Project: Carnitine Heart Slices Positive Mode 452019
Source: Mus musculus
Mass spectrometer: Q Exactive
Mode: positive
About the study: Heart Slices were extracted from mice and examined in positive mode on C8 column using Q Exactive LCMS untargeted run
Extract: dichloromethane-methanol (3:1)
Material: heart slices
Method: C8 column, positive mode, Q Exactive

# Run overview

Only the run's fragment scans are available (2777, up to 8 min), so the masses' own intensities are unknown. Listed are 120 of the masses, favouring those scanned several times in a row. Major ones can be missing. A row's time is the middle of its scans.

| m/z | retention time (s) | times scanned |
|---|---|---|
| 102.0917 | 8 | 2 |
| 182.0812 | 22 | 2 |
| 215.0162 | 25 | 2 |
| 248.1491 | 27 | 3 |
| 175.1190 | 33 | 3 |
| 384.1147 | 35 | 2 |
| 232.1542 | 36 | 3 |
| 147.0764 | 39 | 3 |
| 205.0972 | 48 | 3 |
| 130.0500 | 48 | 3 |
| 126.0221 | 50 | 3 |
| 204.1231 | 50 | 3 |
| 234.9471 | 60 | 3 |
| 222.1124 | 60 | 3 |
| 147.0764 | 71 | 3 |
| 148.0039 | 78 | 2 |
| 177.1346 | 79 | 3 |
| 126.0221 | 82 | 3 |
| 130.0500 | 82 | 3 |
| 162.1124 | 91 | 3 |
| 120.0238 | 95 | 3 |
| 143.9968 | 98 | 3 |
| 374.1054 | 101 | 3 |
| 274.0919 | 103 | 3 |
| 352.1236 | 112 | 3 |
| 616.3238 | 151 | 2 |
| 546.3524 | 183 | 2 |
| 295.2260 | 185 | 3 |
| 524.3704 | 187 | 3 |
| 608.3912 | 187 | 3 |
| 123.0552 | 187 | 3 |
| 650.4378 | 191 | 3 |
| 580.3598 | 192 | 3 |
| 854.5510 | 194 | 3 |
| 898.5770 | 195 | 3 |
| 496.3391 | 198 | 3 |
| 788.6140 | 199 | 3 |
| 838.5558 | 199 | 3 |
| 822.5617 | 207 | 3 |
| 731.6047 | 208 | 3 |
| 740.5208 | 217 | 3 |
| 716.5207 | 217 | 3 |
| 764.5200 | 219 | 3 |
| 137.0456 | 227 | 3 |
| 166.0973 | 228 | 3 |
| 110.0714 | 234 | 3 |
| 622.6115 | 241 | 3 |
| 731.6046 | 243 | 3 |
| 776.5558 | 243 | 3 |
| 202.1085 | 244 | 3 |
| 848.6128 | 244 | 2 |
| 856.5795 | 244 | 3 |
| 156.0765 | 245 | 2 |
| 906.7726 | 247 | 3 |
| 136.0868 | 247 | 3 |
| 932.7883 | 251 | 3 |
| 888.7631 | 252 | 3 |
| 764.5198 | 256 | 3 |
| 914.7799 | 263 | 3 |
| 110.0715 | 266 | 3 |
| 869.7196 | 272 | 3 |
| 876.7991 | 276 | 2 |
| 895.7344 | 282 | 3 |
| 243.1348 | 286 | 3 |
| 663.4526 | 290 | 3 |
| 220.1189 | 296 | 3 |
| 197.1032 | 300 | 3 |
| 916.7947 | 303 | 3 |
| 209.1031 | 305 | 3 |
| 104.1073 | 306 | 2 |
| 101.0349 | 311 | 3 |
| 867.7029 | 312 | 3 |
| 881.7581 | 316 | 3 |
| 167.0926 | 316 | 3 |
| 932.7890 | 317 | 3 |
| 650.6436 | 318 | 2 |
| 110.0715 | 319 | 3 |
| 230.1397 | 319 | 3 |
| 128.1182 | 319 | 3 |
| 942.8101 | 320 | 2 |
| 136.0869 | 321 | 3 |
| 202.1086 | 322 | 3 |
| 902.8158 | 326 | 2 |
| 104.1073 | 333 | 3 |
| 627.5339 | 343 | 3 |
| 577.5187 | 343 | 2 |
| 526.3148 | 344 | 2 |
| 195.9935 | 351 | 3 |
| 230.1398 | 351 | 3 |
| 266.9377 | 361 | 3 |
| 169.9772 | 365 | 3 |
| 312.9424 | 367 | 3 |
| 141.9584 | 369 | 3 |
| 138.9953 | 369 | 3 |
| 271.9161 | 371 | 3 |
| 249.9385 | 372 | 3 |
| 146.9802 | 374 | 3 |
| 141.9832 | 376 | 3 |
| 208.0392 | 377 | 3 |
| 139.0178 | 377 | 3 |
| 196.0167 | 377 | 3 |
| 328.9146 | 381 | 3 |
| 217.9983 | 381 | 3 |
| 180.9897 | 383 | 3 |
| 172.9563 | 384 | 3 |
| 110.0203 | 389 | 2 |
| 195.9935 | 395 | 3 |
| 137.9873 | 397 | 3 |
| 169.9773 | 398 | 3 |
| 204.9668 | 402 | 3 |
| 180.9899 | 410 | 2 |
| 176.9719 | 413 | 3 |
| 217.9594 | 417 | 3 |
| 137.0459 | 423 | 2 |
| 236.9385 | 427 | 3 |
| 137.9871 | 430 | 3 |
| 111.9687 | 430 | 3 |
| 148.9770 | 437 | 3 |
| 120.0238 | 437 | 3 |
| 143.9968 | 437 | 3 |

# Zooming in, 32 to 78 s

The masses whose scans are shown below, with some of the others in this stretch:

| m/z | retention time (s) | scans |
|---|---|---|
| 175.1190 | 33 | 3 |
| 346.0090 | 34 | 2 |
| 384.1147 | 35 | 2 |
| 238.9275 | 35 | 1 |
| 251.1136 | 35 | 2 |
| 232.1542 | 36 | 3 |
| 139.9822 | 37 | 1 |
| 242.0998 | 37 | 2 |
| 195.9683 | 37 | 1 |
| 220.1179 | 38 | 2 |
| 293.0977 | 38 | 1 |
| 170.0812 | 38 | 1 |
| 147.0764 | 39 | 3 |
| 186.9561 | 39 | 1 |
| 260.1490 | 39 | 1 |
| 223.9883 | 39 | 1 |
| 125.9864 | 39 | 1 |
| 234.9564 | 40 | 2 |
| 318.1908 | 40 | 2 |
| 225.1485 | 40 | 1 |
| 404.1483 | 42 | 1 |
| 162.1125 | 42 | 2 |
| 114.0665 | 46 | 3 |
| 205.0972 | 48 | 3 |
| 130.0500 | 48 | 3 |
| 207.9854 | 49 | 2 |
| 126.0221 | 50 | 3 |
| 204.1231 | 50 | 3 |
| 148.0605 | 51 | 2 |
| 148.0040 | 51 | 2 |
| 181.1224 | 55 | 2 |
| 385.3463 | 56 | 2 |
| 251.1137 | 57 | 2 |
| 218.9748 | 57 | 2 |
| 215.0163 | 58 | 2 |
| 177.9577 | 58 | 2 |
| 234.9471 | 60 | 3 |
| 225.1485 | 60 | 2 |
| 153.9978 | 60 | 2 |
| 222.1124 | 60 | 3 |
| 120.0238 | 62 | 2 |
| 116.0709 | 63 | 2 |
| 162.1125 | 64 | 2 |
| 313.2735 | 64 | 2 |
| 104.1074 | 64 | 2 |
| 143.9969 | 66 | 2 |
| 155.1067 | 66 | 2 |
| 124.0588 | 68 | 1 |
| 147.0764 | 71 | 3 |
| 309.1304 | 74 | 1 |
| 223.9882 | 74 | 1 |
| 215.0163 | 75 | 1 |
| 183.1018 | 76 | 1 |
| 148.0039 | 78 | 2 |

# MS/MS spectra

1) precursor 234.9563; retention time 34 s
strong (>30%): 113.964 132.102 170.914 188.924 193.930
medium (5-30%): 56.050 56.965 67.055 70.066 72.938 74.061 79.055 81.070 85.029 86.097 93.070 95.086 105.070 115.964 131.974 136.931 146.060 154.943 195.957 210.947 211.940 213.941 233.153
Likely inorganic or metal-containing ion. Confidence 0.80.

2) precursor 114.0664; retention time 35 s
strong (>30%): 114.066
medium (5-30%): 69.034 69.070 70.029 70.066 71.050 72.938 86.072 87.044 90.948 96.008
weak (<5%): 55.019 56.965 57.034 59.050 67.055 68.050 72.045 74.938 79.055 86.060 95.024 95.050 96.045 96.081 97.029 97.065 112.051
Losses from the precursor: CO to 86.072. Tentative composition C4H8N3O+. A better scan would help confirm this.

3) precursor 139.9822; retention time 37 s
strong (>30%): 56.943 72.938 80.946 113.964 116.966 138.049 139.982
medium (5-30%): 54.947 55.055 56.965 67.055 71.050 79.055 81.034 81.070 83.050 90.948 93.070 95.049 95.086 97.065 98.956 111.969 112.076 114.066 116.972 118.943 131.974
Likely inorganic or metal-containing ion. Confidence 0.80.

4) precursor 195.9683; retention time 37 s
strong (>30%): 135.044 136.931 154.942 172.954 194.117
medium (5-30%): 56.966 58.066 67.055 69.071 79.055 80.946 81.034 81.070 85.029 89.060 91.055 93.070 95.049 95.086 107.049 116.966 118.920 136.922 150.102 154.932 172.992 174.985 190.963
Likely metal adduct ion. Confidence 0.55.

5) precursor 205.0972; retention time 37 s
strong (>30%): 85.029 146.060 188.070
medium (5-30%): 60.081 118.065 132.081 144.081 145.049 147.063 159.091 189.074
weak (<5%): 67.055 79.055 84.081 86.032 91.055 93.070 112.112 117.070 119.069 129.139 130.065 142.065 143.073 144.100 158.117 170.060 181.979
Losses from the precursor: NH3 to 188.070. Fragment formulas: 188.070 C11H10NO2+, 146.060 C9H8NO+, 118.065 C8H8N+, 85.029 C4H5O2+. [M+H]+ of C11H12N2O2, probably Tryptophan, NC(Cc1c[nH]c2ccccc12)C(=O)O. Confidence 0.82. Likely class: Indoles and derivatives.
Possible structures for C11H12N2O2 [M+H]+ (probability): Tryptophan, NC(Cc1c[nH]c2ccccc12)C(=O)O: 82%; other: 18%

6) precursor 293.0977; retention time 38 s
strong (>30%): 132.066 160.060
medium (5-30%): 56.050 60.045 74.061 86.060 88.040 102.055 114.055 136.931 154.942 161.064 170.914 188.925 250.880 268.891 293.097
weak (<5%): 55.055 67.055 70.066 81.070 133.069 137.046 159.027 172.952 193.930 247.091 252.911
Fragments: 160.060 C6H10NO4+, 132.066 C5H10NO3+. C10H16N2O8, seen as [M+H]+; assigned to EDTA, O=C(O)CN(CCN(CC(=O)O)CC(=O)O)CC(=O)O. Confidence 0.91. Likely class: Carboxylic acids and derivatives.
Possible structures for C10H16N2O8 [M+H]+ (probability): EDTA, O=C(O)CN(CCN(CC(=O)O)CC(=O)O)CC(=O)O: 91%; other: 9%

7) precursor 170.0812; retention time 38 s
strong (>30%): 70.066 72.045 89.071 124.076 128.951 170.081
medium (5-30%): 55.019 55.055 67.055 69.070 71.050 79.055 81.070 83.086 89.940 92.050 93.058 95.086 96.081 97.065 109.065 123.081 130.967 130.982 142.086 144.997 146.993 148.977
Fragments: 124.076 C7H10NO+, 72.045 C3H6NO+. The ion is C8H12NO3+. Confidence 0.94.

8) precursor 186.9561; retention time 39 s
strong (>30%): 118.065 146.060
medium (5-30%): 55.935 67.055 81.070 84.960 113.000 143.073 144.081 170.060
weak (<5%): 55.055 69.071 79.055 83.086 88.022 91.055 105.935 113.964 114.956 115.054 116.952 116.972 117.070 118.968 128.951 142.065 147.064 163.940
Likely inorganic or metal-containing ion. A better scan would help confirm this. Confidence 0.78.

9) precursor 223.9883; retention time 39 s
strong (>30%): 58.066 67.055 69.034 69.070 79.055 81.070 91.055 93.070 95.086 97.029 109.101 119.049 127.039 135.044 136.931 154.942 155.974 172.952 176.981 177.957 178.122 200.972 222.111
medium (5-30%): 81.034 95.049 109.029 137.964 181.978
Likely inorganic or metal-containing ion. A better scan would help confirm this. Confidence 0.78.

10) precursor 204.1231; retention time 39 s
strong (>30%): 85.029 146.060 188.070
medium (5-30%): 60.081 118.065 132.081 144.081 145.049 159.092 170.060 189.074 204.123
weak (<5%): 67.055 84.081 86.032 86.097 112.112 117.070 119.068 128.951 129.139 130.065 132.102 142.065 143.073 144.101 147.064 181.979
Fragments: 118.065 C8H8N+, 85.029 C4H5O2+, 60.081 C3H10N+. The ion is C9H18NO4+. Some main peaks are unassigned, so the spectrum may be mixed.

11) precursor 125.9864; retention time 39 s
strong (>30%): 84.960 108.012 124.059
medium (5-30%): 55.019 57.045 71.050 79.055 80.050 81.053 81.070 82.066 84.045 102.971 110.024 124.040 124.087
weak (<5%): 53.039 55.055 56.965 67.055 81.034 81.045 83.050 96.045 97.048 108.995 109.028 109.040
No formula scored well. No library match.

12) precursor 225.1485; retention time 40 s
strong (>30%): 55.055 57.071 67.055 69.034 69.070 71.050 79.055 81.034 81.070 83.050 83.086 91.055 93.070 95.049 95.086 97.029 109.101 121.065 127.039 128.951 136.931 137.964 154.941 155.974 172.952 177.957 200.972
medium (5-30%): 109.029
By mass alone: 127.039 C6H7O3+, 95.086 C7H11+, 93.070 C7H9+, 81.070 C6H9+, 67.055 C5H7+. No formula scored well. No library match.

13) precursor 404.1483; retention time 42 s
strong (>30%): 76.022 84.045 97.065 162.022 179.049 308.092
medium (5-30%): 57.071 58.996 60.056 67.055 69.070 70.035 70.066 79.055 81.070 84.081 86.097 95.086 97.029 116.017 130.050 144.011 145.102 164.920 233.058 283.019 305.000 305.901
Fragments: 308.092 C10H18N3O6S+, 97.065 C6H9O+, 76.022 C2H6NS+. Likely formula C16H25N3O7S ([M+H]+, ion C16H26N3O7S+). Confidence 0.91. Likely class: Carboxylic acids and derivatives.

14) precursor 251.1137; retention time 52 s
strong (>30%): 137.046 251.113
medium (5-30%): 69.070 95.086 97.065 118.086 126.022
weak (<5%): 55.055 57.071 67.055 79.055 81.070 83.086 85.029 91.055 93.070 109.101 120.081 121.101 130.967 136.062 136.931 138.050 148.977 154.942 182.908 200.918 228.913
Assigned product ions: 137.046 C5H5N4O+, 118.086 C5H12NO2+, 69.070 C5H9+. Precursor ion composition C11H15N4O3+; no structure assigned.

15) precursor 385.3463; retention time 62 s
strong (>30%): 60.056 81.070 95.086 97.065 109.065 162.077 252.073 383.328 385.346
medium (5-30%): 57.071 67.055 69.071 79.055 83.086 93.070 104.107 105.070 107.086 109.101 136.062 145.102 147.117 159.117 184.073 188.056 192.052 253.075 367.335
Fragments: 109.065 C7H9O+, 97.065 C6H9O+, 95.086 C7H11+, 81.070 C6H9+. Likely formula C27H44O ([M+H]+, ion C27H45O+). Confidence 0.87. Likely class: Steroids and steroid derivatives.
Possible structures for C27H44O [M+H]+ (probability): Vitamin D3, C=C1CCC(O)CC1=CC=C1CCCC2(C)C1CCC2C(C)CCCC(C)C: 22%; CC(C)CCCC(C)C1CCC2C3CCC45CCC(=O)C4C5(C)C3CCC12C: 7%; C=C1CCC(O)CC1=CC=C1CCCC2(C)C(CCCCCCCC)CCC12: 5%; CC(C)CCCC(C)C1C(O)CC2C3CC=C4C=CCCC4(C)C3CCC21C: 4%; other: 62%

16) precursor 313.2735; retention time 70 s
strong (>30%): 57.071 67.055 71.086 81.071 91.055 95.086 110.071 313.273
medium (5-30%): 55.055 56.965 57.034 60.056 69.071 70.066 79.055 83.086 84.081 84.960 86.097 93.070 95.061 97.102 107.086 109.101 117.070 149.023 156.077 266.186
By mass alone: 110.071 C5H8N3+, 95.086 C7H11+, 91.055 C7H7+, 71.086 C5H11+, 57.071 C4H9+. Often a marker: 110.071 (histidine immonium), 91.055 (benzyl or tropylium); isomers are possible. No formula scored well. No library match.

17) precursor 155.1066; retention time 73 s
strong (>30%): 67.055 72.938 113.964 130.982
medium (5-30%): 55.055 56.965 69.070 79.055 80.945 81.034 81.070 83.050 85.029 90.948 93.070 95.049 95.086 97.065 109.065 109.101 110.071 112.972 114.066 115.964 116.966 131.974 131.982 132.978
Losses from the precursor: CH2O2 to 109.101, C2H4O2 to 95.086. Tentative composition C9H15O2+. A better scan would help confirm this. Some main peaks are unassigned, so the spectrum may be mixed.

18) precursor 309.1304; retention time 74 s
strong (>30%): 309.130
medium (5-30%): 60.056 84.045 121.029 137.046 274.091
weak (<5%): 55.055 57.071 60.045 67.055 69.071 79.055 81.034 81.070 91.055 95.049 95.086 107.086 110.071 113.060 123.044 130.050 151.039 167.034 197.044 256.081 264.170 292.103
By mass alone: 130.050 C5H8NO3+, 84.045 C4H6NO+, 81.070 C6H9+, 67.055 C5H7+, 55.055 C4H7+. Often a marker: 84.045 (glutamate or glutamine fragment); isomers are possible. Formula candidates: C12H17N6O4+ 0.39. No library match.

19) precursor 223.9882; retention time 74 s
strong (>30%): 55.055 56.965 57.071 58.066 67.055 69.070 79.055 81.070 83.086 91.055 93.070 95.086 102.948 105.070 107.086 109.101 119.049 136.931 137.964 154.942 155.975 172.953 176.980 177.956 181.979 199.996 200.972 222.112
Likely inorganic or metal-containing ion. A better scan would help confirm this. Confidence 0.78.

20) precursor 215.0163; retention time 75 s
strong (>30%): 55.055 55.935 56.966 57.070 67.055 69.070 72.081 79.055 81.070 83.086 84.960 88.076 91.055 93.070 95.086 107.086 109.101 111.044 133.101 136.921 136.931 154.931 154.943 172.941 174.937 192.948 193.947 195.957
No formula scored well. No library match.

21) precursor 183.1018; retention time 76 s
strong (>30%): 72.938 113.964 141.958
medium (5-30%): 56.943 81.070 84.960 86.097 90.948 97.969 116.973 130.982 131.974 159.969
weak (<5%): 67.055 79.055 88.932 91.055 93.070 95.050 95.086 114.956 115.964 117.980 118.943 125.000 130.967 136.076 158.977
Tentative composition C10H15O3+. This spectrum alone may not be enough to confirm it. Some main peaks are unassigned, so the spectrum may be mixed.

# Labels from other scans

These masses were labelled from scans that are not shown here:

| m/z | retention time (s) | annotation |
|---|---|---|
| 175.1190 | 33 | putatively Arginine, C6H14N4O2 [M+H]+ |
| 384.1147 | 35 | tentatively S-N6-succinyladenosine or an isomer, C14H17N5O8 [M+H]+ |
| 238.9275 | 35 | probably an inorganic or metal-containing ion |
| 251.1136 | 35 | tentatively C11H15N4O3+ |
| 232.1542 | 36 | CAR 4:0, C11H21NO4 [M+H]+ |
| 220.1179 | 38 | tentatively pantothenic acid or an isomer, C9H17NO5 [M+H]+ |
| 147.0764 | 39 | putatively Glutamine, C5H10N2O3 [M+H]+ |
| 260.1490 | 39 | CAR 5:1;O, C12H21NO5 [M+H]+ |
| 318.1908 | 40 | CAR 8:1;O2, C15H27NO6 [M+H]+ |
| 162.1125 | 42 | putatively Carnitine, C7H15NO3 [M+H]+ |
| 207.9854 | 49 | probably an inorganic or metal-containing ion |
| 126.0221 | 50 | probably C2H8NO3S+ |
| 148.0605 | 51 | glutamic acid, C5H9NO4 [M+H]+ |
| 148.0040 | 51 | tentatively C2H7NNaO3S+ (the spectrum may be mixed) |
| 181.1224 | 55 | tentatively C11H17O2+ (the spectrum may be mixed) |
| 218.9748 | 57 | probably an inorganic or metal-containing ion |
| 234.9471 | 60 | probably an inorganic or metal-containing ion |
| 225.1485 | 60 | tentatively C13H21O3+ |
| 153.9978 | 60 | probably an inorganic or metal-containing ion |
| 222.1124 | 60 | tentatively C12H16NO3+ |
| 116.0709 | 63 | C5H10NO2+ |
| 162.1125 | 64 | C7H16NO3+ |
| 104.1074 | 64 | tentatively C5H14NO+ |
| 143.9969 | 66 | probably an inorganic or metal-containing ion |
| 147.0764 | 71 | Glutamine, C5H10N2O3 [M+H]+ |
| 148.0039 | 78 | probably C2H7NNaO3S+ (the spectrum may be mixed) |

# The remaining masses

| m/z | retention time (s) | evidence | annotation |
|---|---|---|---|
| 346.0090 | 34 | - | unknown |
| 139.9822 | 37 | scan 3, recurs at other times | probably an inorganic or metal-containing ion (perhaps background, or a peak's tail) |
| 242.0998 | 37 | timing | probably [M+Na]+ of the molecule that gives 220.1179 (tentatively pantothenic acid or an isomer) |
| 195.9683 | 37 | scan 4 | probably a metal adduct ion |
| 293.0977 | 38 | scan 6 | EDTA, C10H16N2O8 [M+H]+, usually a lab contaminant |
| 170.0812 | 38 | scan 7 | C8H12NO3+ |
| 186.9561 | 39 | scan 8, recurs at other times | probably an inorganic or metal-containing ion (perhaps background, or a peak's tail) |
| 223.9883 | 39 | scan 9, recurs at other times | probably an inorganic or metal-containing ion (perhaps background, or a peak's tail) |
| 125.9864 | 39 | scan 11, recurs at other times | unknown (perhaps background, or a peak's tail) |
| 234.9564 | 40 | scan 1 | probably an inorganic or metal-containing ion |
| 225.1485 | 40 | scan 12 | unknown |
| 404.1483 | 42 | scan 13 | probably C16H25N3O7S [M+H]+ |
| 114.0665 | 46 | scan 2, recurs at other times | tentatively C4H8N3O+ (perhaps background, or a peak's tail) |
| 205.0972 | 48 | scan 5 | likely Tryptophan, C11H12N2O2 [M+H]+ |
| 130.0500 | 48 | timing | probably [M+H-H2O]+ of the molecule that gives 148.0605 (glutamic acid) |
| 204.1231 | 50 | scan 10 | probably C9H18NO4+ (the spectrum may be mixed) |
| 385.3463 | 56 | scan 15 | probably C27H44O [M+H]+ |
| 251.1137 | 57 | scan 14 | C11H15N4O3+ |
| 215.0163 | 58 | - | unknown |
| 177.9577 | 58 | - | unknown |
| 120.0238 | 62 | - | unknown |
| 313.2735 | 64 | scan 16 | unknown |
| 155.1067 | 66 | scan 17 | tentatively C9H15O2+ (the spectrum may be mixed) |
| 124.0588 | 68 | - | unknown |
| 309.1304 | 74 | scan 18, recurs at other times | unknown (perhaps background, or a peak's tail) |
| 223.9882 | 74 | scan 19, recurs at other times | probably an inorganic or metal-containing ion (perhaps background, or a peak's tail) |
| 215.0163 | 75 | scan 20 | unknown |
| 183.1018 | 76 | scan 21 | tentatively C10H15O3+ (the spectrum may be mixed) |

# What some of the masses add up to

- At 38 s, 2 masses probably come from one molecule, tentatively pantothenic acid or an isomer (C9H17NO5): 220.1179 [M+H]+ and 242.0998 [M+Na]+.
- At 51 s, 2 masses probably come from one molecule, glutamic acid (C5H9NO4): 148.0605 [M+H]+ and 130.0500 [M+H-H2O]+.